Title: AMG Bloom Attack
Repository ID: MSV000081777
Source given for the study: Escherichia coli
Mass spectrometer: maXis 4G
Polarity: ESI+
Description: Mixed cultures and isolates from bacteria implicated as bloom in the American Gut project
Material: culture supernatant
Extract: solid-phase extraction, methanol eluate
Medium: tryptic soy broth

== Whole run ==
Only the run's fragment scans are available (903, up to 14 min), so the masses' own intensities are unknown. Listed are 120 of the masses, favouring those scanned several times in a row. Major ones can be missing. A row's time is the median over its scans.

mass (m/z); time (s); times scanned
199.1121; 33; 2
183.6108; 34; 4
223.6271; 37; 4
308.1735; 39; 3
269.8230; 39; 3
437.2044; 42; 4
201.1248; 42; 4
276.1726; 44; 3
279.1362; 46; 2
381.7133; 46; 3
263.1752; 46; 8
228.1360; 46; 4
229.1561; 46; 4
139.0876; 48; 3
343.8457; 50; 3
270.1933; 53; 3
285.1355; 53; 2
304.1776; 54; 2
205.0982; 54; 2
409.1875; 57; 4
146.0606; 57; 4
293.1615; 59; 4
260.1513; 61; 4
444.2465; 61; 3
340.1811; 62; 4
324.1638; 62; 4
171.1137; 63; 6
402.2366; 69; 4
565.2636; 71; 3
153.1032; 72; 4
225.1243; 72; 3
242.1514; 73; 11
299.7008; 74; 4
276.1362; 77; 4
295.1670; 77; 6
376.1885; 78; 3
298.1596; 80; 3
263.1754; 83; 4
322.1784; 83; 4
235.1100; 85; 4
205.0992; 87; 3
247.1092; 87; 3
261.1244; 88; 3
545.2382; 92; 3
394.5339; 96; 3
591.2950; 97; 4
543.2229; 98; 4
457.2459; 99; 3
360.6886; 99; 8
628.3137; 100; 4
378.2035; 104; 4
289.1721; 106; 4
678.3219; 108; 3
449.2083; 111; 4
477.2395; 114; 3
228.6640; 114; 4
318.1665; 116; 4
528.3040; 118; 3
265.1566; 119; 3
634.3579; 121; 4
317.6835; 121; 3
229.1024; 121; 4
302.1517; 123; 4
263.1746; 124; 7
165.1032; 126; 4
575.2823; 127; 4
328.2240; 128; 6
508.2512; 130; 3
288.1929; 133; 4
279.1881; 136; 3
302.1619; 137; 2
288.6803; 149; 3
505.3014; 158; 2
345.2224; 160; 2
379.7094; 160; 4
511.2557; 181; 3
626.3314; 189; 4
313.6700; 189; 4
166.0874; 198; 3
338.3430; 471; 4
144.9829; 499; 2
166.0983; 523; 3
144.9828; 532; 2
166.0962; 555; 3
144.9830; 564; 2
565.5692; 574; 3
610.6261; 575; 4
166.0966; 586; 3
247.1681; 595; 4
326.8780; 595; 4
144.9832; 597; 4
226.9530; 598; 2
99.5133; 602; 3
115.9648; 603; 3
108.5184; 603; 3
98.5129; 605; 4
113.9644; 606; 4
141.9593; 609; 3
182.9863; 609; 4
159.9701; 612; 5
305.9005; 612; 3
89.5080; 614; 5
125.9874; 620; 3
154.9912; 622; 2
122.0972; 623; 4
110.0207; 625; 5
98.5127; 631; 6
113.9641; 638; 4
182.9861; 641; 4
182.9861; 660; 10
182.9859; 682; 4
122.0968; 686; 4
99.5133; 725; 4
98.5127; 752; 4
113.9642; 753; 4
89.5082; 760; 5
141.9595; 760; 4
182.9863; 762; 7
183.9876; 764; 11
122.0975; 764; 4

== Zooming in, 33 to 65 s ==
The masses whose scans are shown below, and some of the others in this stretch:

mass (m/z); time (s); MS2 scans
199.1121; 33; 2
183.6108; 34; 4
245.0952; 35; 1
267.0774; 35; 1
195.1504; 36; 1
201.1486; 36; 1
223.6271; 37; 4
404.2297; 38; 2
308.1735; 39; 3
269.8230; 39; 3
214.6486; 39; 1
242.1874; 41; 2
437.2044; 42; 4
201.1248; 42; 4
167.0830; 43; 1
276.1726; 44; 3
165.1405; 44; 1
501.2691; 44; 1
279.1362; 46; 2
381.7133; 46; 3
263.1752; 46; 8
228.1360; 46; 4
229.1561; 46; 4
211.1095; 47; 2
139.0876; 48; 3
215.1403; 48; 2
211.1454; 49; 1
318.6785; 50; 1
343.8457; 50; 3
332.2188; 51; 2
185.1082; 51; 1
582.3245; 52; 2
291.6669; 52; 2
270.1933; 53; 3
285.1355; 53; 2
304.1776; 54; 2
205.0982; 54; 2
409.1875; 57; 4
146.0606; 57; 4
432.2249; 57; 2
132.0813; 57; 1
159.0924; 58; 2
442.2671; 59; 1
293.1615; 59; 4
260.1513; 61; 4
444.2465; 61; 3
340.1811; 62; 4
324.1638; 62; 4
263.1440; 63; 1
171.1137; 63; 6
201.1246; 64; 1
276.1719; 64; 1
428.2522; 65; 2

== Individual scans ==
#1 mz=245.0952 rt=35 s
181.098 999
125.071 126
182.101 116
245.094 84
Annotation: [M+H]+ of C10H16N2O3S; a weak lead is Cyclo(L-Pro-OMet), C[S+]([O-])CCC1NC(=O)C2CCCN2C1=O or something close to it. Likely class: Carboxylic acids and derivatives.
Fragment ions:
  125.071 C6H9N2O+
  181.098 C9H13N2O2+
  245.094 C10H17N2O3S+ precursor

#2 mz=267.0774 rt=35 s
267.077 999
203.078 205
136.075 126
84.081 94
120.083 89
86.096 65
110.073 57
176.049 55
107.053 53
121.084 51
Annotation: Elutes with scan 1, and together they fit one molecule, C10H16N2O3S, as [M+H]+ there and [M+Na]+ here. So this ion is probably C10H16N2NaO3S+.
Fragment ions:
  84.081 C5H10N+
  86.096 C5H12N+
  107.053 C4H11OS+
  120.083 C5H14NS+
  121.084 C5H13O3+
  136.075 C8H10NO+
  176.049 C8H11NNaS+
  203.078 C9H12N2NaO2+
  267.077 C10H16N2NaO3S+ precursor

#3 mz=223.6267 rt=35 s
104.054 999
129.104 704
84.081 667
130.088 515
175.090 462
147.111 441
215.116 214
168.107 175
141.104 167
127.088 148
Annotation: No confident formula. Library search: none.

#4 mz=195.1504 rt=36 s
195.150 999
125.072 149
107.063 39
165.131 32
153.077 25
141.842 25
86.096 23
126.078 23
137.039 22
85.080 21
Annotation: Tentative composition C11H19N2O+. This scan alone may not settle the call.

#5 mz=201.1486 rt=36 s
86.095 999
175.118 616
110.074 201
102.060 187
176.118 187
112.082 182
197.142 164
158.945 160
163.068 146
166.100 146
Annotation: No confident formula. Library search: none.

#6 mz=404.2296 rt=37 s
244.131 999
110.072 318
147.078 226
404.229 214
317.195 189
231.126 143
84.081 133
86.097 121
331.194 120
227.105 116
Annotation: Small ions: 86.097 C5H12N+, 84.081 C5H10N+. No confident formula. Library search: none.

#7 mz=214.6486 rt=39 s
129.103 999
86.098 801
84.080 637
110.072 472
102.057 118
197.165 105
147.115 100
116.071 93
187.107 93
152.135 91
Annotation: No confident formula. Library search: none.

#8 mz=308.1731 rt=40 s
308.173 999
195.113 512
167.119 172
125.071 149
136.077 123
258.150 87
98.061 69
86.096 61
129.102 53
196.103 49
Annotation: Likely formula C14H21N5O3 ([M+H]+, ion C14H22N5O3+).
Fragment ions:
  86.096 C5H12N+
  98.061 C5H8NO+
  125.071 C6H9N2O+
  129.102 C6H13N2O+
  167.119 C9H15N2O+
  195.113 C10H15N2O2+
  308.173 C14H22N5O3+ precursor

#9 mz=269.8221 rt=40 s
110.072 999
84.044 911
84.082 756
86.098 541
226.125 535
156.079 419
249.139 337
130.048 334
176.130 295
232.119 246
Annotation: No confident formula. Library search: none.

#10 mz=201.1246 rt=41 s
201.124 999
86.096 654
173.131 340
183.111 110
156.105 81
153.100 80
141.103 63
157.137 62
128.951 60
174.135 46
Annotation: Likely formula C9H16N2O3 ([M+H]+, ion C9H17N2O3+). This scan alone may not settle the call.
Fragment ions:
  86.096 C5H12N+
  141.103 C7H13N2O+
  183.111 C9H15N2O2+
  201.124 C9H17N2O3+ precursor
Structure candidates, most likely first:
  18% CC(C)CC1N=C(O)C(CO)N=C1O as [M+H]+
  9% Serylleucine, CC(C)CC(NC(=O)C(N)CO)C(=O)O as [M+H-H2O]+
  73% other

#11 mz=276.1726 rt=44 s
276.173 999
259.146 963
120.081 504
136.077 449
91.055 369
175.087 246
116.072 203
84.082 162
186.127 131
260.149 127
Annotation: Mass differences fit NH3 to 259.146. Small ions: 116.072 C5H10NO2+, 84.082 C5H10N+. No confident formula. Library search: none.

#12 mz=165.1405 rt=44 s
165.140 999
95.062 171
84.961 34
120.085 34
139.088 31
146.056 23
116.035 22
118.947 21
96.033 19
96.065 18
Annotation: No confident formula. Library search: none.

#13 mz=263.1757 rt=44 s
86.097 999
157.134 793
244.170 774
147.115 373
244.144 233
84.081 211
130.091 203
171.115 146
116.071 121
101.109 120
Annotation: Tentative composition C15H23N2O2+. This scan alone may not settle the call.
Fragment ions:
  84.081 C5H10N+
  86.097 C5H12N+
  116.071 C5H10NO2+
  157.134 C8H17N2O+
  171.115 C13H15+

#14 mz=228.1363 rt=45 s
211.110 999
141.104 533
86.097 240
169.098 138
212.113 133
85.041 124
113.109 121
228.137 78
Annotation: Composition C10H18N3O3+; not identified further. This scan alone may not settle the call.

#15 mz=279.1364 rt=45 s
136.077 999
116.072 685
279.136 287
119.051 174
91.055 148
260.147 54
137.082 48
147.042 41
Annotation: Likely tyrosyl-proline, NC(Cc1ccc(O)cc1)C(=O)N1CCCC1C(=O)O or a close isomer (C14H18N2O4, [M+H]+). Likely class: Carboxylic acids and derivatives.
Fragment ions:
  91.055 C7H7+
  136.077 C8H10NO+
  279.136 C14H19N2O4+ precursor

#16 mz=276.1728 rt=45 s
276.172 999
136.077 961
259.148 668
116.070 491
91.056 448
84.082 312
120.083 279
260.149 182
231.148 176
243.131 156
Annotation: Tentative composition C15H22N3O2+. This scan alone may not settle the call.

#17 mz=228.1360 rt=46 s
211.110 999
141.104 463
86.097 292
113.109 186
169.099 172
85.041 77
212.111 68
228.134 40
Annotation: Composition C10H18N3O3+; not identified further. This scan alone may not settle the call.

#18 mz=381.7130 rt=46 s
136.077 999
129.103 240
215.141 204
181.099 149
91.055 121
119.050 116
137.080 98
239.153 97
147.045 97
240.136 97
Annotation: No confident formula. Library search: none.

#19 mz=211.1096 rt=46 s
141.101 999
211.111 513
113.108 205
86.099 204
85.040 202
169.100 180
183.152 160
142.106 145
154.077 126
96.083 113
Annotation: Small ions: 113.108 C6H13N2+, 85.040 C3H5N2O+. No confident formula. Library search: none.

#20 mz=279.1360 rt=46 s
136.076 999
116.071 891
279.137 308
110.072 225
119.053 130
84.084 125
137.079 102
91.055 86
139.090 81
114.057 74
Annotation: Likely tyrosyl-proline, NC(Cc1ccc(O)cc1)C(=O)N1CCCC1C(=O)O or a close isomer (C14H18N2O4, [M+H]+). Likely class: Carboxylic acids and derivatives.
Fragment ions:
  91.055 C7H7+
  116.071 C5H10NO2+
  136.076 C8H10NO+

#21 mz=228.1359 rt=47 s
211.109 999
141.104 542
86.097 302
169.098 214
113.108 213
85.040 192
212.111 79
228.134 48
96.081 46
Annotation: Likely formula C10H17N3O3 ([M+H]+, ion C10H18N3O3+). Likely class: Carboxylic acids and derivatives.
Fragment ions:
  85.040 C3H5N2O+
  86.097 C5H12N+
  96.081 C6H10N+
  113.108 C6H13N2+
  169.098 C8H13N2O2+
  211.109 C10H15N2O3+
  228.134 C10H18N3O3+ precursor
Structure candidates for C10H17N3O3 [M+H]+, most likely first:
  39% Cordycedipeptide A, CCC(C)C1NC(=O)C(CC(N)=O)NC1=O
  20% CC(C)CC1NC(=O)C(CC(N)=O)NC1=O
  41% other

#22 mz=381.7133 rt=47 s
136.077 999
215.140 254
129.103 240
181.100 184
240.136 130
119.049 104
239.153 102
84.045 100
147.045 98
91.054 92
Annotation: Small ions: 129.103 C6H13N2O+, 84.045 C4H6NO+. No confident formula. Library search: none.

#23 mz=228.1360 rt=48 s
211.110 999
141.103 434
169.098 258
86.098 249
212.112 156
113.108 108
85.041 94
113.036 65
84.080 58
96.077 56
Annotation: Likely formula C10H17N3O3 ([M+H]+, ion C10H18N3O3+).

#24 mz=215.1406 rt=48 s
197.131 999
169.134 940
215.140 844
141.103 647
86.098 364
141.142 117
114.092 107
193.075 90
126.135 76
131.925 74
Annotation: Likely formula C10H18N2O3 ([M+H]+, ion C10H19N2O3+). This scan alone may not settle the call.
Fragment ions:
  114.092 C6H12NO+
  141.103 C7H13N2O+
  169.134 C9H17N2O+
  215.140 C10H19N2O3+ precursor

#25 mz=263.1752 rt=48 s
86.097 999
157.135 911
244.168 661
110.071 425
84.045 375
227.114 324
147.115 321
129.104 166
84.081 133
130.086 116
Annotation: Tentative composition C15H23N2O2+. This scan alone may not settle the call.
Fragment ions:
  84.045 C4H6NO+
  84.081 C5H10N+
  86.097 C5H12N+
  129.104 C6H13N2O+
  130.086 C6H12NO2+
  147.115 C11H15+

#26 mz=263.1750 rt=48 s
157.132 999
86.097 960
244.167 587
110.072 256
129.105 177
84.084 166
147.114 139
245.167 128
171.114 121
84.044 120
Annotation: Tentative composition C15H23N2O2+. This scan alone may not settle the call.
Fragment ions:
  84.044 C4H6NO+
  86.097 C5H12N+
  157.132 C8H17N2O+
  171.114 C8H15N2O2+

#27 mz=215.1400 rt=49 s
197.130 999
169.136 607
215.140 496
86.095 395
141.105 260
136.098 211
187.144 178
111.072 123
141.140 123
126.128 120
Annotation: Composition C10H19N2O3+; not identified further. This scan alone may not settle the call.

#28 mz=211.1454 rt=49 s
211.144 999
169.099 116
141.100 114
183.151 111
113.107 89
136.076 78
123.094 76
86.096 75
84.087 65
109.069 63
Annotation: Composition C11H19N2O2+; not identified further. This scan alone may not settle the call.

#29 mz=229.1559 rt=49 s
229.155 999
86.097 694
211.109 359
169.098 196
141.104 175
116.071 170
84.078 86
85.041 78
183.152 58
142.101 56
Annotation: Likely formula C11H20N2O3 ([M+H]+, ion C11H21N2O3+). This scan alone may not settle the call.
Fragment ions:
  86.097 C5H12N+
  116.071 C5H10NO2+
  169.098 C8H13N2O2+
  229.155 C11H21N2O3+ precursor

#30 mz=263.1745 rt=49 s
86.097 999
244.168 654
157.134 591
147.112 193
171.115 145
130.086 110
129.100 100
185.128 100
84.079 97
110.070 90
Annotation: Tentative composition C15H23N2O2+. This scan alone may not settle the call.
Fragment ions:
  84.079 C5H10N+
  86.097 C5H12N+
  130.086 C6H12NO2+
  147.112 C6H15N2O2+
  157.134 C8H17N2O+
  171.115 C13H15+
  185.128 C9H17N2O2+

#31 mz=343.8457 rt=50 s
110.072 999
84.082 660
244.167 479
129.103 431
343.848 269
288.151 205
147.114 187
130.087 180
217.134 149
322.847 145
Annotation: Small ions: 129.103 C6H13N2O+, 84.082 C5H10N+. No confident formula. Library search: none.

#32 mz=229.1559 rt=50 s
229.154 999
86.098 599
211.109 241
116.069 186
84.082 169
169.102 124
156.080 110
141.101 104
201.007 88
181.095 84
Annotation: Tentative composition C11H21N2O3+. Likely class: Carboxylic acids and derivatives.
Fragment ions:
  84.082 C5H10N+
  86.098 C5H12N+
  116.069 C5H10NO2+
  141.101 C7H13N2O+
  229.154 C11H21N2O3+ precursor

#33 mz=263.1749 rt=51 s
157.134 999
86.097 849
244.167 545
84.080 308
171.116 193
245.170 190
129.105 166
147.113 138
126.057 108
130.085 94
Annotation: Tentative composition C15H23N2O2+. This scan alone may not settle the call.
Fragment ions:
  84.080 C5H10N+
  86.097 C5H12N+
  130.085 C6H12NO2+
  147.113 C6H15N2O2+
  157.134 C8H17N2O+
  171.116 C13H15+

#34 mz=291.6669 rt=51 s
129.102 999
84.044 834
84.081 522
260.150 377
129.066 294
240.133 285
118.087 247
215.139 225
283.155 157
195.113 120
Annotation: Small ions: 84.081 C5H10N+. No confident formula. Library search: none.

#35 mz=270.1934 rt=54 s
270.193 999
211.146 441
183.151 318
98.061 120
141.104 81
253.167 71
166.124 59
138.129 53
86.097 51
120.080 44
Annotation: Likely formula C12H23N5O2 ([M+H]+, ion C12H24N5O2+).

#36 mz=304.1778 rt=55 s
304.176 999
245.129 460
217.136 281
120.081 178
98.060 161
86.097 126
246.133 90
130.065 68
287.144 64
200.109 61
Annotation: Likely N=C(N)NCCCC1NC(=O)C(Cc2ccccc2)NC1=O or a close isomer (C15H21N5O2, [M+H]+). Likely class: Carboxylic acids and derivatives.
Fragment ions:
  86.097 C5H12N+
  98.060 C5H8NO+
  120.081 C8H10N+
  130.065 C9H8N+
  245.129 C14H17N2O2+
  304.176 C15H22N5O2+ precursor

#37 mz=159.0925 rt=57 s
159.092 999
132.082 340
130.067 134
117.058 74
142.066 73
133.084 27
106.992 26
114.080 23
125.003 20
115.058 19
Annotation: Composition C10H11N2+; not identified further. This scan alone may not settle the call.
Fragment ions:
  132.082 C9H10N+
  142.066 C10H8N+
  159.092 C10H11N2+ precursor
Structure candidates, most likely first:
  17% 1,2,3,4-tetrahydropyrrolo[2,3-b]indole, c1ccc2c3c([nH]c2c1)NCC3 as [M+H]+
  3% 2-amino-1-(1H-indol-3-yl)ethanol, NCC(O)c1c[nH]c2ccccc12 as [M+H-H2O]+
  80% other

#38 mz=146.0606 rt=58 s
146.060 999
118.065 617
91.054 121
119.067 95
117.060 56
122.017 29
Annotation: Composition C9H8NO+; not identified further. This scan alone may not settle the call.
Fragment ions:
  91.054 C7H7+
  118.065 C8H8N+
  146.060 C9H8NO+ precursor

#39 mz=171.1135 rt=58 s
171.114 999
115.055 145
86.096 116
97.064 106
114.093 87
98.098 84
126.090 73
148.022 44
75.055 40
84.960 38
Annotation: Composition C8H15N2O2+; not identified further. This scan alone may not settle the call.

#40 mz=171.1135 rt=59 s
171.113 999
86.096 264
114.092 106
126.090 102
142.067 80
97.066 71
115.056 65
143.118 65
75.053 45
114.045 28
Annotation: Likely formula C8H14N2O2 ([M+H]+, ion C8H15N2O2+). Likely class: Carboxylic acids and derivatives. This scan alone may not settle the call.
Fragment ions:
  86.096 C5H12N+
  97.066 C6H9O+
  114.092 C6H12NO+
  126.090 C7H12NO+
  143.118 C7H15N2O+
  171.113 C8H15N2O2+ precursor
Structure candidates for C8H14N2O2 [M+H]+, most likely first:
  18% CCC(C)C1NC(=O)CNC1=O
  8% 3-(2-methylpropyl)piperazine-2,5-dione, CC(C)CC1NC(=O)CNC1=O
  5% 3,3-diethylpiperazine-2,5-dione, CCC1(CC)NC(=O)CNC1=O
  69% other

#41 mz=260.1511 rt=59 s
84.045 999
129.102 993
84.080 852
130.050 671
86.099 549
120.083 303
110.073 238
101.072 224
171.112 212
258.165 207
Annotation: Tentative composition C12H22NO5+. This spectrum alone may not be enough to confirm it. Some main peaks are unassigned, so the spectrum may be mixed.

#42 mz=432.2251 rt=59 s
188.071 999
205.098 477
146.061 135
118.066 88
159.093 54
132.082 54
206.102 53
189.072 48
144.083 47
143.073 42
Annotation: [M+H]+ of C21H29N5O5; a weak lead is CC(C)CC(NC(=O)C(N)CC(N)=O)C(=O)NC(Cc1c[nH]c2ccccc12)C(=O)O or something close to it. Likely class: Polypeptides.
Fragment ions:
  118.066 C8H8N+
  132.082 C9H10N+
  146.061 C9H8NO+
  159.093 C10H11N2+
  188.071 C11H10NO2+
  205.098 C11H13N2O2+
Structure candidates for C21H29N5O5 [M+H]+, most likely first:
  23% CC(C)CC(NC(=O)C(N)CC(N)=O)C(=O)NC(Cc1c[nH]c2ccccc12)C(=O)O
  7% CCC(C)C(NC(=O)C(N)CC(N)=O)C(=O)NC(Cc1c[nH]c2ccccc12)C(=O)O
  70% other

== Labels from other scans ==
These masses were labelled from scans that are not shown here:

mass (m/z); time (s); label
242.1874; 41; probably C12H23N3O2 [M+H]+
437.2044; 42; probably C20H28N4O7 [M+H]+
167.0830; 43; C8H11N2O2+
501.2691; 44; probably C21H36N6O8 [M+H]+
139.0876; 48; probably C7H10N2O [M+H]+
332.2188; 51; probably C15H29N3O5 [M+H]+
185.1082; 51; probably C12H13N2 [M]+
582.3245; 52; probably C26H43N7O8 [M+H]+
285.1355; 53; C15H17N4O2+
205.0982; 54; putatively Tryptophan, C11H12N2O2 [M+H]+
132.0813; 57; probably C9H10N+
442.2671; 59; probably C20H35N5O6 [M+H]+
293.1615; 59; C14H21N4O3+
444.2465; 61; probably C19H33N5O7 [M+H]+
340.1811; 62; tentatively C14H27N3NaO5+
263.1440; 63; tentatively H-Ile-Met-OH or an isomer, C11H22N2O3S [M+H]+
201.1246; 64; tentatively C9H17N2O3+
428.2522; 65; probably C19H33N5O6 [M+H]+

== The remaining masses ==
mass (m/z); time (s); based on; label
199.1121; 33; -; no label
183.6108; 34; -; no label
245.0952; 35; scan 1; tentatively Cyclo(L-Pro-OMet) or an isomer, C10H16N2O3S [M+H]+
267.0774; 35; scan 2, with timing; probably [M+Na]+ of the molecule that gives 245.0952 (tentatively Cyclo(L-Pro-OMet) or an isomer)
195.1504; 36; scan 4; tentatively C11H19N2O+
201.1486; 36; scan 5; no label
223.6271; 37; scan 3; no label
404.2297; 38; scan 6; no label
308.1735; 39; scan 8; probably C14H21N5O3 [M+H]+
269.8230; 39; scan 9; no label
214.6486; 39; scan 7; no label
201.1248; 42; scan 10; probably C9H16N2O3 [M+H]+
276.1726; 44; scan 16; tentatively C15H22N3O2+
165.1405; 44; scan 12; no label
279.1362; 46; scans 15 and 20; likely tyrosyl-proline or an isomer, C14H18N2O4 [M+H]+
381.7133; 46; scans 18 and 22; no label
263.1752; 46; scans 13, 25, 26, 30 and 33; tentatively C15H23N2O2+
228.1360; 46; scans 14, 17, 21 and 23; probably C10H17N3O3 [M+H]+
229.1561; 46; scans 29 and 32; probably C11H20N2O3 [M+H]+
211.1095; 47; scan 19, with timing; probably [M+H-NH3]+ of the molecule that gives 228.1360 (C10H17N3O3)
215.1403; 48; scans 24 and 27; probably C10H18N2O3 [M+H]+
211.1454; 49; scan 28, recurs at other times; probably C11H19N2O2+ (perhaps background, or a peak's tail)
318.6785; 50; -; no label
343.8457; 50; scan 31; no label
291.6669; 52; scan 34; no label
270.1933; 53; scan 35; probably C12H23N5O2 [M+H]+
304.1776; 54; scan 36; likely N=C(N)NCCCC1NC(=O)C(Cc2ccccc2)NC1=O or an isomer, C15H21N5O2 [M+H]+
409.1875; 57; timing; probably [2M+H]+ of the molecule that gives 205.0982 (putatively Tryptophan)
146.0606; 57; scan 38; probably C9H8NO+
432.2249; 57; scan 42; tentatively CC(C)CC(NC(=O)C(N)CC(N)=O)C(=O)NC(Cc1c[nH]c2ccccc12)C(=O)O or an isomer, C21H29N5O5 [M+H]+
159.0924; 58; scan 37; probably C10H11N2+
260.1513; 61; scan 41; tentatively C12H22NO5+ (the spectrum may be mixed)
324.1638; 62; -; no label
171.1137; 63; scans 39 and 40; probably C8H14N2O2 [M+H]+
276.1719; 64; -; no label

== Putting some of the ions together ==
- At 35 s, 2 masses probably come from one molecule, tentatively Cyclo(L-Pro-OMet) or an isomer (C10H16N2O3S): 245.0952 [M+H]+ and 267.0774 [M+Na]+.
- At 46 s, 2 masses probably come from one molecule, C10H17N3O3: 228.1360 [M+H]+ and 211.1095 [M+H-NH3]+.
- At 54 s, 2 masses probably come from one molecule, putatively Tryptophan (C11H12N2O2): 205.0982 [M+H]+ and 409.1875 [2M+H]+.